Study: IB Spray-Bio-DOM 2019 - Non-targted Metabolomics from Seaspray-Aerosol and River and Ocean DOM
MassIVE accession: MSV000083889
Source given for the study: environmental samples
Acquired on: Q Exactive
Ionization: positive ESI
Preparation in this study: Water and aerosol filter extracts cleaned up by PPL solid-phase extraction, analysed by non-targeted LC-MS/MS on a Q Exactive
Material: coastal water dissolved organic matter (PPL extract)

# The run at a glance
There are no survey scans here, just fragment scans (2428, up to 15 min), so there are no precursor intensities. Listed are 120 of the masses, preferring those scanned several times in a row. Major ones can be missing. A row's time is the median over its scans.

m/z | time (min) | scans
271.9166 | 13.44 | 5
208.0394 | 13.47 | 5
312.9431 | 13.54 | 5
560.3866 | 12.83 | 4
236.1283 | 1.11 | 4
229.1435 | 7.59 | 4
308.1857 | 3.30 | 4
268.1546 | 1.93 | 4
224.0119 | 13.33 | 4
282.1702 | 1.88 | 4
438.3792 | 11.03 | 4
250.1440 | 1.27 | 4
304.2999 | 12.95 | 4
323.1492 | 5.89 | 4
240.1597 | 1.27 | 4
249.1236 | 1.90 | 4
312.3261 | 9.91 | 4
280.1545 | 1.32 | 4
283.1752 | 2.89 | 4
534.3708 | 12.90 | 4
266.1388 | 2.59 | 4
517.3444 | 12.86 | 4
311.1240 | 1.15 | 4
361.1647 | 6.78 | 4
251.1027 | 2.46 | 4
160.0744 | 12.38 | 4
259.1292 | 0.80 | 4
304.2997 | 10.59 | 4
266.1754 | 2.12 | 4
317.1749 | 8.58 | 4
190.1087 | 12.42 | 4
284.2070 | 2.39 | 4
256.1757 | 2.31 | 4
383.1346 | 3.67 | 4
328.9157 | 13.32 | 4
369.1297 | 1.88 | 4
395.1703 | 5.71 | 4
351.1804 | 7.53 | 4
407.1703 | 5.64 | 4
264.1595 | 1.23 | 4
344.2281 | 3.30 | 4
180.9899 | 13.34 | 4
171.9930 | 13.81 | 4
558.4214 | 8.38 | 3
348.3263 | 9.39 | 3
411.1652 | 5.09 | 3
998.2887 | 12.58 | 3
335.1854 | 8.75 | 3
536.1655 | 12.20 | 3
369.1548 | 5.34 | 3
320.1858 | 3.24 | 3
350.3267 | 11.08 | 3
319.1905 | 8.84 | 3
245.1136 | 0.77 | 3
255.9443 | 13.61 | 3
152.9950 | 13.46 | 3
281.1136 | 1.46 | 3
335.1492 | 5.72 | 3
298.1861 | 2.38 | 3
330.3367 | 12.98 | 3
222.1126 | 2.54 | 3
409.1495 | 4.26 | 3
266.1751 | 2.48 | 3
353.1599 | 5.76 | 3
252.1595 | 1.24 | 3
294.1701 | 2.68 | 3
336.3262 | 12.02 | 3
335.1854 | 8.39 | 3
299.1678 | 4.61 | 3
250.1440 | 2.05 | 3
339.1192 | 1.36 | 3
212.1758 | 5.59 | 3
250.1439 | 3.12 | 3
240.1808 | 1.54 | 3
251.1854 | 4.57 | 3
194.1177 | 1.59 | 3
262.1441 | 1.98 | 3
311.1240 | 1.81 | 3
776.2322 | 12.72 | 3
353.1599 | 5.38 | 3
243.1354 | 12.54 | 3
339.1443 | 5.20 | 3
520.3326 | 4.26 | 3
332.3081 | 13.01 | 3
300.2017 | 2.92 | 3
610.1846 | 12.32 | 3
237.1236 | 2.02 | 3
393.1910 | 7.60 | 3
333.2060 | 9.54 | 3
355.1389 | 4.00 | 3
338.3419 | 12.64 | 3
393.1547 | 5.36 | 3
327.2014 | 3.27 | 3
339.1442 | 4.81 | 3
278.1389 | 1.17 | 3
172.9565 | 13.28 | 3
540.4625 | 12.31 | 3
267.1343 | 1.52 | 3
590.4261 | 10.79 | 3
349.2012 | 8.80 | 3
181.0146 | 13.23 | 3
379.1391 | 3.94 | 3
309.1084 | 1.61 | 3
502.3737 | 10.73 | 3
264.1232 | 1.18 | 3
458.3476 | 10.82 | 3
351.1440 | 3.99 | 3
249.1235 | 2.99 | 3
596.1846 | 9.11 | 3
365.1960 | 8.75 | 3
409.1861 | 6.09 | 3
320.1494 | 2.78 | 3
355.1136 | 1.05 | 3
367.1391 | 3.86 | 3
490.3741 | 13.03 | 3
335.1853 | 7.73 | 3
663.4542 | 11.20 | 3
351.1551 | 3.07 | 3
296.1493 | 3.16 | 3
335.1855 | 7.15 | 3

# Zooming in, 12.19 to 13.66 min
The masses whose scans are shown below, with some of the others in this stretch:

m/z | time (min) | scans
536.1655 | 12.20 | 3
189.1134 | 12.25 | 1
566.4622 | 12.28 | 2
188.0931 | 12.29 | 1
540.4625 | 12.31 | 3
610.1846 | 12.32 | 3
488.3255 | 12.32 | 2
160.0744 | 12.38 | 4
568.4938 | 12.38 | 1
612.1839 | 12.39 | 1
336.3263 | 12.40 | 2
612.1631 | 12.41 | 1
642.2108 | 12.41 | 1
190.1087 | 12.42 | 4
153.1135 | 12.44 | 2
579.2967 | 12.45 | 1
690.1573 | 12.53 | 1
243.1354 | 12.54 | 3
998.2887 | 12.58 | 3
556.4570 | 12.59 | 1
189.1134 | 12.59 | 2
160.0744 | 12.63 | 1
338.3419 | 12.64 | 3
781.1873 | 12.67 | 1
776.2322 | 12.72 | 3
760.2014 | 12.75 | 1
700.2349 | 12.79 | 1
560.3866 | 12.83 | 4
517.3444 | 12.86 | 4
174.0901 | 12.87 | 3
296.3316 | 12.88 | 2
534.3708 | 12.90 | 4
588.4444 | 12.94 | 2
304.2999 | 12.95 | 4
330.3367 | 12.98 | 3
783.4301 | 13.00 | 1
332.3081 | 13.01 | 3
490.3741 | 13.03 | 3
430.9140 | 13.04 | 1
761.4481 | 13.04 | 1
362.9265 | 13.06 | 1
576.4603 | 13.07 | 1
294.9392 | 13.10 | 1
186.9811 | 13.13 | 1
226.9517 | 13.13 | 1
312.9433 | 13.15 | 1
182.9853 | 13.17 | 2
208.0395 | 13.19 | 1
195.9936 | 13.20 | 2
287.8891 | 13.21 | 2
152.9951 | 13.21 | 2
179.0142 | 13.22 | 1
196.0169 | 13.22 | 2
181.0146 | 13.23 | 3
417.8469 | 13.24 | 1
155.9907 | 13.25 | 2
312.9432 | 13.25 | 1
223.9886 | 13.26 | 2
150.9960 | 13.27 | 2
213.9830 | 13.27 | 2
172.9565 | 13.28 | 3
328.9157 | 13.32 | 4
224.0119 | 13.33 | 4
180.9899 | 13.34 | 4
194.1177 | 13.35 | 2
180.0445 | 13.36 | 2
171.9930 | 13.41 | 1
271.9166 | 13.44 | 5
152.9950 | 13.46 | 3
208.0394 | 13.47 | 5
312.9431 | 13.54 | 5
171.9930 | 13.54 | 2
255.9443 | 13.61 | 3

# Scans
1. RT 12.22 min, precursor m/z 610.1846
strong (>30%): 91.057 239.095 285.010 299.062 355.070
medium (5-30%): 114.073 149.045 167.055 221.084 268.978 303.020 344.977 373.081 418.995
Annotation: Reads as siloxane background ion. Confidence 0.95.

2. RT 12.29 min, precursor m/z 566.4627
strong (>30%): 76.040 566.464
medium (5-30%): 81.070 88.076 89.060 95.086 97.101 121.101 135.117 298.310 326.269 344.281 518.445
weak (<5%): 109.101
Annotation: Tentative composition C30H64NO8+. Confidence 0.56.
Fragment ions: 566.464 = precursor; 298.310 = C19H40NO+; 135.117 = C10H15+; 121.101 = C9H13+; 109.101 = C8H13+; 97.101 = C7H13+; 95.086 = C7H11+; 88.076 = C4H10NO+; 81.070 = C6H9+; 76.040 = C2H6NO2+

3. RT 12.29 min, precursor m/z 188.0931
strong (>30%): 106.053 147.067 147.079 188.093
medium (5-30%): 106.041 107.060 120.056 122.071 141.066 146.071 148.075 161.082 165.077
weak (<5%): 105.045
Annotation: Ion formula C9H10N5+; adduct and structure open. Confidence 0.98.
Fragment ions: 188.093 = precursor; 161.082 = C8H9N4+ (HCN lost); 147.079 = C8H9N3+•; 147.067 = C7H7N4+ (C2H3N lost); 146.071 = C8H8N3+ (CH2N2 lost); 122.071 = C6H8N3+ (C3H2N2 lost); 120.056 = C6H6N3+ (C3H4N2 lost); 107.060 = C6H7N2+ (C3H3N3 lost); 106.053 = C6H6N2+•; 106.041 = C5H4N3+ (C4H6N2 lost)

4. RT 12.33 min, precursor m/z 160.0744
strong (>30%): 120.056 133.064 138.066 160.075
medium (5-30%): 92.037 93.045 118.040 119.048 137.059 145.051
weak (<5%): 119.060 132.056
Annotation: Mass differences fit HCN to 133.064. Low-mass fragments fit 145.051 C7H5N4+, 120.056 C6H6N3+, 118.040 C6H4N3+, 93.045 C5H5N2+.

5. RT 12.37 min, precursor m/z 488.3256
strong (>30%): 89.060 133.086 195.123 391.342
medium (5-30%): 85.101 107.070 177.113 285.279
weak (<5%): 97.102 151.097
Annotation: [M+NH4]+ of C22H46O8S; probably CCCCCCCCCCCCCCOCCOCCOCCOCCOS(=O)(=O)O or a near isomer. Confidence 0.74.
Fragment ions: 391.342 = C22H47O5+ (H3NO3S lost); 285.279 = C18H37O2+; 195.123 = C8H19O5+; 177.113 = C8H17O4+; 151.097 = C6H15O4+; 133.086 = C6H13O3+; 107.070 = C4H11O3+; 97.102 = C7H13+; 89.060 = C4H9O2+; 85.101 = C6H13+

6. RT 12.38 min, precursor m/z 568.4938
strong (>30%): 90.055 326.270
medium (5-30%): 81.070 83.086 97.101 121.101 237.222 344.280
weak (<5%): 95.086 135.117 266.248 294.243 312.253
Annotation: Ion formula C34H66NO5+; adduct and structure open. Confidence 1.00.
Fragment ions: 344.280 = C19H38NO4+; 326.270 = C19H36NO3+; 266.248 = C17H32NO+; 237.222 = C16H29O+; 135.117 = C10H15+; 121.101 = C9H13+; 97.101 = C7H13+; 95.086 = C7H11+; 90.055 = C3H8NO2+; 83.086 = C6H11+; 81.070 = C6H9+

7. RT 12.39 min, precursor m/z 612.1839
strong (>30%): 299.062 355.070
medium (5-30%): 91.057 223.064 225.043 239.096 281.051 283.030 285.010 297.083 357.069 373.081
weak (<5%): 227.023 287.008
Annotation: Reads as siloxane background ion. Confidence 0.95.

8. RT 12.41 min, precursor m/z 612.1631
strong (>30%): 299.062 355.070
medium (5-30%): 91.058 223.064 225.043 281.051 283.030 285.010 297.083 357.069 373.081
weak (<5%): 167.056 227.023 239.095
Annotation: Reads as siloxane background ion. Confidence 0.95.

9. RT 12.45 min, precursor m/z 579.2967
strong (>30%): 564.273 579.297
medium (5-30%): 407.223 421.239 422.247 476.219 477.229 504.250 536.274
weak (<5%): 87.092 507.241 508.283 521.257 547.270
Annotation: C35H39N4O4+; most likely C35H38N4O4 as [M+H]+. No structure assigned. Confidence 0.95. Class: Tetrapyrroles and derivatives.
Structure candidates for C35H38N4O4 [M+H]+, most likely first: CCC1=C(C)C2=NC1=CC1=C(C)C3=C(O)CC(=C4NC(=C(C)C5=NC(=C2)C(C(C)=O)=C5C)C(C)C4CCC(=O)OC)C3=N1, p=13%; CCC(O)=C1C2=NC(=C1C)C=C1NC(=C3CC(=O)C4=C(C)C(=CC5=NC(=C2)C(C)=C5CC)N=C34)C(CCC(=O)OC)C1C, p=6%; something else, p=81%
Fragment ions: 579.297 = precursor; 564.273 = C34H36N4O4+•; 547.270 = C34H35N4O3+ (CH4O lost); 477.229 = C30H29N4O2+; 421.239 = C28H29N4+; 87.092 = C4H11N2+

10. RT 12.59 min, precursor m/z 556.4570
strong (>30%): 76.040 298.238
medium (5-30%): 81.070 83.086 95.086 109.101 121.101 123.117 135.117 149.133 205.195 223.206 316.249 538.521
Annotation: Ion formula C32H62NO6+; adduct and structure open. Confidence 1.00.
Fragment ions: 316.249 = C17H34NO4+; 298.238 = C17H32NO3+; 223.206 = C15H27O+; 205.195 = C15H25+; 149.133 = C11H17+; 135.117 = C10H15+; 123.117 = C9H15+; 121.101 = C9H13+; 109.101 = C8H13+; 95.086 = C7H11+; 83.086 = C6H11+; 81.070 = C6H9+; 76.040 = C2H6NO2+

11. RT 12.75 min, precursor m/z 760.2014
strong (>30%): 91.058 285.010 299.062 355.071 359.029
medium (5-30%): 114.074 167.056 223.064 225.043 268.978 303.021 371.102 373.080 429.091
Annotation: Reads as siloxane background ion. Confidence 0.95.

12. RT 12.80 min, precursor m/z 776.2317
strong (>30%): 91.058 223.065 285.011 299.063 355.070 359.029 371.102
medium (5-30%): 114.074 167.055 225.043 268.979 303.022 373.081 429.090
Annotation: Reads as siloxane background ion. Confidence 0.95.

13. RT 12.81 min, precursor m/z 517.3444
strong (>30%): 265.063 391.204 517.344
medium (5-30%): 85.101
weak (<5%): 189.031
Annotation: Tentative composition C31H50O4P+. Confidence 0.88.
Fragment ions: 517.344 = precursor; 391.204 = C22H32O4P+; 265.063 = C13H14O4P+; 85.101 = C6H13+

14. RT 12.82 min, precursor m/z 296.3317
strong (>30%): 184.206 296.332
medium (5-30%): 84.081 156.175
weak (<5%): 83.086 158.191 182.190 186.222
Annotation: C20H42N+; most likely C20H42N as [M]+. No structure assigned. Confidence 0.78.
Fragment ions: 296.332 = precursor; 186.222 = C12H28N+; 184.206 = C12H26N+; 182.190 = C12H24N+; 158.191 = C10H24N+; 156.175 = C10H22N+; 84.081 = C5H10N+; 83.086 = C6H11+

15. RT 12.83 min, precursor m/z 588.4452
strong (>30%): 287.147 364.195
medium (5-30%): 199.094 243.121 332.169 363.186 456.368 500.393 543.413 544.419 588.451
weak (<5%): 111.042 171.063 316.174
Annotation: Ranked ion formulas (unconfirmed): C30H63NNaO8+ 0.09.

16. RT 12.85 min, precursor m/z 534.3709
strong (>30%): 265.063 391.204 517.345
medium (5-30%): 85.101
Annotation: Tentative composition C31H53NO4P+. Confidence 0.68.
Fragment ions: 517.345 = C31H50O4P+ (NH3 lost); 391.204 = C22H32O4P+; 265.063 = C13H14O4P+; 85.101 = C6H13+

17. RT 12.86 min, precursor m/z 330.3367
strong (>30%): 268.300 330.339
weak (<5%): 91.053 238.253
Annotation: Ion formula C20H44NO2+; adduct and structure open. This scan alone may not settle the call. Confidence 0.97.
Fragment ions: 330.339 = precursor; 268.300 = C18H38N+ (C2H6O2 lost)

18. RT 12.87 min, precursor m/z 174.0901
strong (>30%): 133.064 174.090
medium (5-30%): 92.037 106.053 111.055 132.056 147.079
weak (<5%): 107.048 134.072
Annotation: Low-mass fragments fit 132.056 C7H6N3+.

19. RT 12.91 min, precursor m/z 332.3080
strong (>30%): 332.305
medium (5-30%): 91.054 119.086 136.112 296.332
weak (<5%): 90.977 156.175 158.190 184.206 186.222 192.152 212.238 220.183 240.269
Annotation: Mass differences fit HCl to 296.332. Low-mass fragments fit 158.190 C10H24N+, 156.175 C10H22N+, 136.112 C9H14N+, 119.086 C9H11+, 91.054 C7H7+. Ranked ion formulas (unconfirmed): C20H43ClN+ 0.11.

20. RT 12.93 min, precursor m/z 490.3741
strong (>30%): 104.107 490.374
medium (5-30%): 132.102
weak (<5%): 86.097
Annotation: [M+H]+ of C26H51NO7; probably LDGCC 16:0, CCCCCCCCCCCCCCCC(=O)OCC(O)COC(OCC[N+](C)(C)C)C(=O)[O-] or a near isomer. Confidence 0.84.
Fragment ions: 490.374 = precursor; 132.102 = C6H14NO2+; 104.107 = C5H14NO+

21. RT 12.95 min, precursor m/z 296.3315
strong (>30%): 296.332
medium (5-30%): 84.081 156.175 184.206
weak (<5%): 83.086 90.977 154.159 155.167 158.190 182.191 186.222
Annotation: Ion formula C20H42N+; adduct and structure open. Confidence 1.00.
Fragment ions: 296.332 = precursor; 186.222 = C12H28N+; 184.206 = C12H26N+; 182.191 = C12H24N+; 158.190 = C10H24N+; 156.175 = C10H22N+; 154.159 = C10H20N+; 84.081 = C5H10N+; 83.086 = C6H11+

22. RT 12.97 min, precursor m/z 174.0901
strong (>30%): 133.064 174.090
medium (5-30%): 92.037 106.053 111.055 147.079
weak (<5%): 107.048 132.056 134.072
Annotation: Low-mass fragments fit 132.056 C7H6N3+.

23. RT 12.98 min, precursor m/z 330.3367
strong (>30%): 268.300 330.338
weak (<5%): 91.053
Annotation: C20H44NO2+; most likely C20H43NO2 as [M+H]+. No structure assigned. Confidence 0.82.
Fragment ions: 330.338 = precursor; 268.300 = C18H38N+ (C2H6O2 lost)

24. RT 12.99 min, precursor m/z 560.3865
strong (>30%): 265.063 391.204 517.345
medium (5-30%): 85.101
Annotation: Low-mass fragments fit 85.101 C6H13+. Ranked ion formulas (unconfirmed): C33H55NO4P+ 0.41.

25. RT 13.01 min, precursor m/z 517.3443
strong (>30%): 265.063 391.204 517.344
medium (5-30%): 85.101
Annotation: Tentative composition C31H50O4P+. Confidence 0.88.
Fragment ions: 517.344 = precursor; 391.204 = C22H32O4P+; 265.063 = C13H14O4P+; 85.101 = C6H13+

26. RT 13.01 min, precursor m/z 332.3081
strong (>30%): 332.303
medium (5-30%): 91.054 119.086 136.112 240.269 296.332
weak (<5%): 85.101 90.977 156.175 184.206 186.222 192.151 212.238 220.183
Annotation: Mass differences fit HCl to 296.332. Low-mass fragments fit 156.175 C10H22N+, 136.112 C9H14N+, 119.086 C9H11+, 91.054 C7H7+, 85.101 C6H13+. Ranked ion formulas (unconfirmed): C20H43ClN+ 0.11.

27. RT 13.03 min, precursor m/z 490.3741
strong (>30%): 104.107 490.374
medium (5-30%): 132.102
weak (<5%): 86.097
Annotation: [M+H]+ of C26H51NO7; probably LDGCC 16:0, CCCCCCCCCCCCCCCC(=O)OCC(O)COC(OCC[N+](C)(C)C)C(=O)[O-] or a near isomer. Confidence 0.84.
Fragment ions: 490.374 = precursor; 132.102 = C6H14NO2+; 104.107 = C5H14NO+

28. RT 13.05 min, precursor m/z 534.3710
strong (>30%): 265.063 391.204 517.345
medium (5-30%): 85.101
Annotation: Tentative composition C31H53NO4P+. Confidence 0.68. Class: Organic phosphoric acids and derivatives.
Fragment ions: 517.345 = C31H50O4P+ (NH3 lost); 391.204 = C22H32O4P+; 265.063 = C13H14O4P+; 85.101 = C6H13+

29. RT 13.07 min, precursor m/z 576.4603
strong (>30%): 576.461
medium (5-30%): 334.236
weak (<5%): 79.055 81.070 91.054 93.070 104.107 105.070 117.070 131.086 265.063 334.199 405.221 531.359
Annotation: C33H63NNaO5+; most likely C33H63NO5 as [M+Na]+. No structure assigned. Confidence 0.94.
Structure candidates for C33H63NO5 [M+Na]+, most likely first: NAGly 15:0/16:0, CCCCCCCCCCCCCCC(=O)OC(CCCCCCCC)CCCCCCC(=O)NCC(=O)O, p=10%; Topostin B-553, CCCCCCCCCCCCCC(CC(=O)NCC(=O)O)OC(=O)CCCCCCCCCCCC(C)C, p=6%; something else, p=84%
Fragment ions: 576.461 = precursor; 334.236 = C18H33NNaO3+; 334.199 = C17H29NNaO4+; 131.086 = C10H11+; 117.070 = C9H9+; 105.070 = C8H9+; 104.107 = C5H14NO+; 93.070 = C7H9+; 91.054 = C7H7+; 81.070 = C6H9+; 79.055 = C6H7+

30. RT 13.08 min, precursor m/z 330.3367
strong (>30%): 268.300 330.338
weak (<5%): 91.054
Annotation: C20H44NO2+; most likely C20H43NO2 as [M+H]+. No structure assigned. Confidence 0.82.
Fragment ions: 330.338 = precursor; 268.300 = C18H38N+ (C2H6O2 lost)

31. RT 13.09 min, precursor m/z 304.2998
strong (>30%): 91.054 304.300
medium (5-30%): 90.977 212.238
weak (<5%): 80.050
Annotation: [M]+ of C21H38N; a weak lead is Benzododecinium, CCCCCCCCCCCC[N+](C)(C)Cc1ccccc1 or something close to it. Confidence 0.62. Class: Benzene and substituted derivatives.
Fragment ions: 304.300 = precursor; 212.238 = C14H30N+ (C7H8 lost); 91.054 = C7H7+; 80.050 = C5H6N+

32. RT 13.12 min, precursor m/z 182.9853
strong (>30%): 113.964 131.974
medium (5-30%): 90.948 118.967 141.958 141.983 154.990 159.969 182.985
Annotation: Reads as inorganic or metal-containing ion. Confidence 0.80.

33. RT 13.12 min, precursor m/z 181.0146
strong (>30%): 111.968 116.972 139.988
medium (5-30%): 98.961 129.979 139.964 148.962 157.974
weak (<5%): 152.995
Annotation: Reads as inorganic or metal-containing ion. Confidence 0.80.

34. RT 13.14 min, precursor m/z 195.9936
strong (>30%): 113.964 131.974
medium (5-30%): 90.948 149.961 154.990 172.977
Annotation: Reads as inorganic or metal-containing ion. Confidence 0.80.

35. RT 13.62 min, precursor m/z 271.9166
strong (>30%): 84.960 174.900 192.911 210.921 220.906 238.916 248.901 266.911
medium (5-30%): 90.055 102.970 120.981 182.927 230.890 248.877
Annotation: Reads as inorganic or metal-containing ion. Confidence 0.80.

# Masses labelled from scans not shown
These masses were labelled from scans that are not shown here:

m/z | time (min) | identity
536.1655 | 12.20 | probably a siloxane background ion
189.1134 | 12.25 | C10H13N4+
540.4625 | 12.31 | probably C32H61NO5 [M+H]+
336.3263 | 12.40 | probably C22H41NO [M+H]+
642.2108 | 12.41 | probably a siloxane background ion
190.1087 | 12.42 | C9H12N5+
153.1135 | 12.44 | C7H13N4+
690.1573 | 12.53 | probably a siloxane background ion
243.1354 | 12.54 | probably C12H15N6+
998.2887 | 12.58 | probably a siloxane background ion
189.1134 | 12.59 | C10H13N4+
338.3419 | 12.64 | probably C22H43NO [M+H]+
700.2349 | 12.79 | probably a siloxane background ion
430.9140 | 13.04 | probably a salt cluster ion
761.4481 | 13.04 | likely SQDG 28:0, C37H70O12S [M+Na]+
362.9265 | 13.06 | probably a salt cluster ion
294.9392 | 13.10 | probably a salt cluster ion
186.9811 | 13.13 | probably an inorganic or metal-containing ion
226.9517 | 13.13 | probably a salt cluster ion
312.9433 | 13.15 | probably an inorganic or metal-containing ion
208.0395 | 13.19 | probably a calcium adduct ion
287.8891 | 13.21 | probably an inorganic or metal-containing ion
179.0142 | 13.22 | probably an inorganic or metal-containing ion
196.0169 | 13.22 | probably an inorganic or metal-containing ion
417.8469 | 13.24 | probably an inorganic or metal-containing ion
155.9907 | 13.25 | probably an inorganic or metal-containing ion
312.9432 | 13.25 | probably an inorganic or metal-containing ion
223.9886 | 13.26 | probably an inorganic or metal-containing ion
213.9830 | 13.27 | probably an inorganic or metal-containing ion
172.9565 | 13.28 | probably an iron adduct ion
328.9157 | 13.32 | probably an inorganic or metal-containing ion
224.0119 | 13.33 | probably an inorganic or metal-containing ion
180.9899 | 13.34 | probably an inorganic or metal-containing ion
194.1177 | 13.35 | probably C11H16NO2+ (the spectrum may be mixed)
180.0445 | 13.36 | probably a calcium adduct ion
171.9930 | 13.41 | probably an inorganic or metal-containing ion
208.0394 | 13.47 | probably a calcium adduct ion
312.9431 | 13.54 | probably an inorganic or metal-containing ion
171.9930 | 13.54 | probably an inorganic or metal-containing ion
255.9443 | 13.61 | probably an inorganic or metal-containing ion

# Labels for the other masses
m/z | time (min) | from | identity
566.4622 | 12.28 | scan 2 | tentatively C30H64NO8+
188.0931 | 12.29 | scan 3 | C9H10N5+
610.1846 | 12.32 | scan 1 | probably a siloxane background ion
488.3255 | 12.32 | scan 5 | likely CCCCCCCCCCCCCCOCCOCCOCCOCCOS(=O)(=O)O or an isomer, C22H46O8S [M+NH4]+, usually a lab contaminant
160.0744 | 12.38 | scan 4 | unknown
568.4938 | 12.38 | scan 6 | C34H66NO5+
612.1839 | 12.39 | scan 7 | probably a siloxane background ion
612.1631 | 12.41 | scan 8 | probably a siloxane background ion
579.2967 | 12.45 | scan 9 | probably C35H38N4O4 [M+H]+
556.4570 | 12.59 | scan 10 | C32H62NO6+
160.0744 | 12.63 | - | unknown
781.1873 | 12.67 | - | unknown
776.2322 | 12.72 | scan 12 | probably a siloxane background ion
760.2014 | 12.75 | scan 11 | probably a siloxane background ion
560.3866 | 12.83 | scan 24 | unknown
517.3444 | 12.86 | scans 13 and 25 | tentatively C31H50O4P+
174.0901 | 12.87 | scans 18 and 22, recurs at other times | unknown (perhaps background, or a peak's tail)
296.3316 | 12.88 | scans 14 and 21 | probably C20H42N [M]+
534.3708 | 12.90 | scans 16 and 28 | tentatively C31H53NO4P+
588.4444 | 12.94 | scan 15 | unknown
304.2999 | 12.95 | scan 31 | tentatively Benzododecinium or an isomer, C21H38N [M]+, usually a lab contaminant
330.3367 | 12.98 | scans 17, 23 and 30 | probably C20H43NO2 [M+H]+
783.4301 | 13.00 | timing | probably [M+2Na-H]+ of the molecule that gives 761.4481 (likely SQDG 28:0)
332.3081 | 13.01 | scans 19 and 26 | unknown
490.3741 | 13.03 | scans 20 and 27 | likely LDGCC 16:0 or an isomer, C26H51NO7 [M+H]+
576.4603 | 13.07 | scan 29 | probably C33H63NO5 [M+Na]+
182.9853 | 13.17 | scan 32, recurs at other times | probably an inorganic or metal-containing ion (perhaps background, or a peak's tail)
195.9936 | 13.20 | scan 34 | probably an inorganic or metal-containing ion
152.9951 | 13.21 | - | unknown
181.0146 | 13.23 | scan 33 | probably an inorganic or metal-containing ion
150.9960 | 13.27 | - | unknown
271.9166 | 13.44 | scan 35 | probably an inorganic or metal-containing ion
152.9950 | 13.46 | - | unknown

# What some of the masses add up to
- At 13.04 min, 2 masses probably come from one molecule, likely SQDG 28:0 (C37H70O12S): 761.4481 [M+Na]+ and 783.4301 [M+2Na-H]+.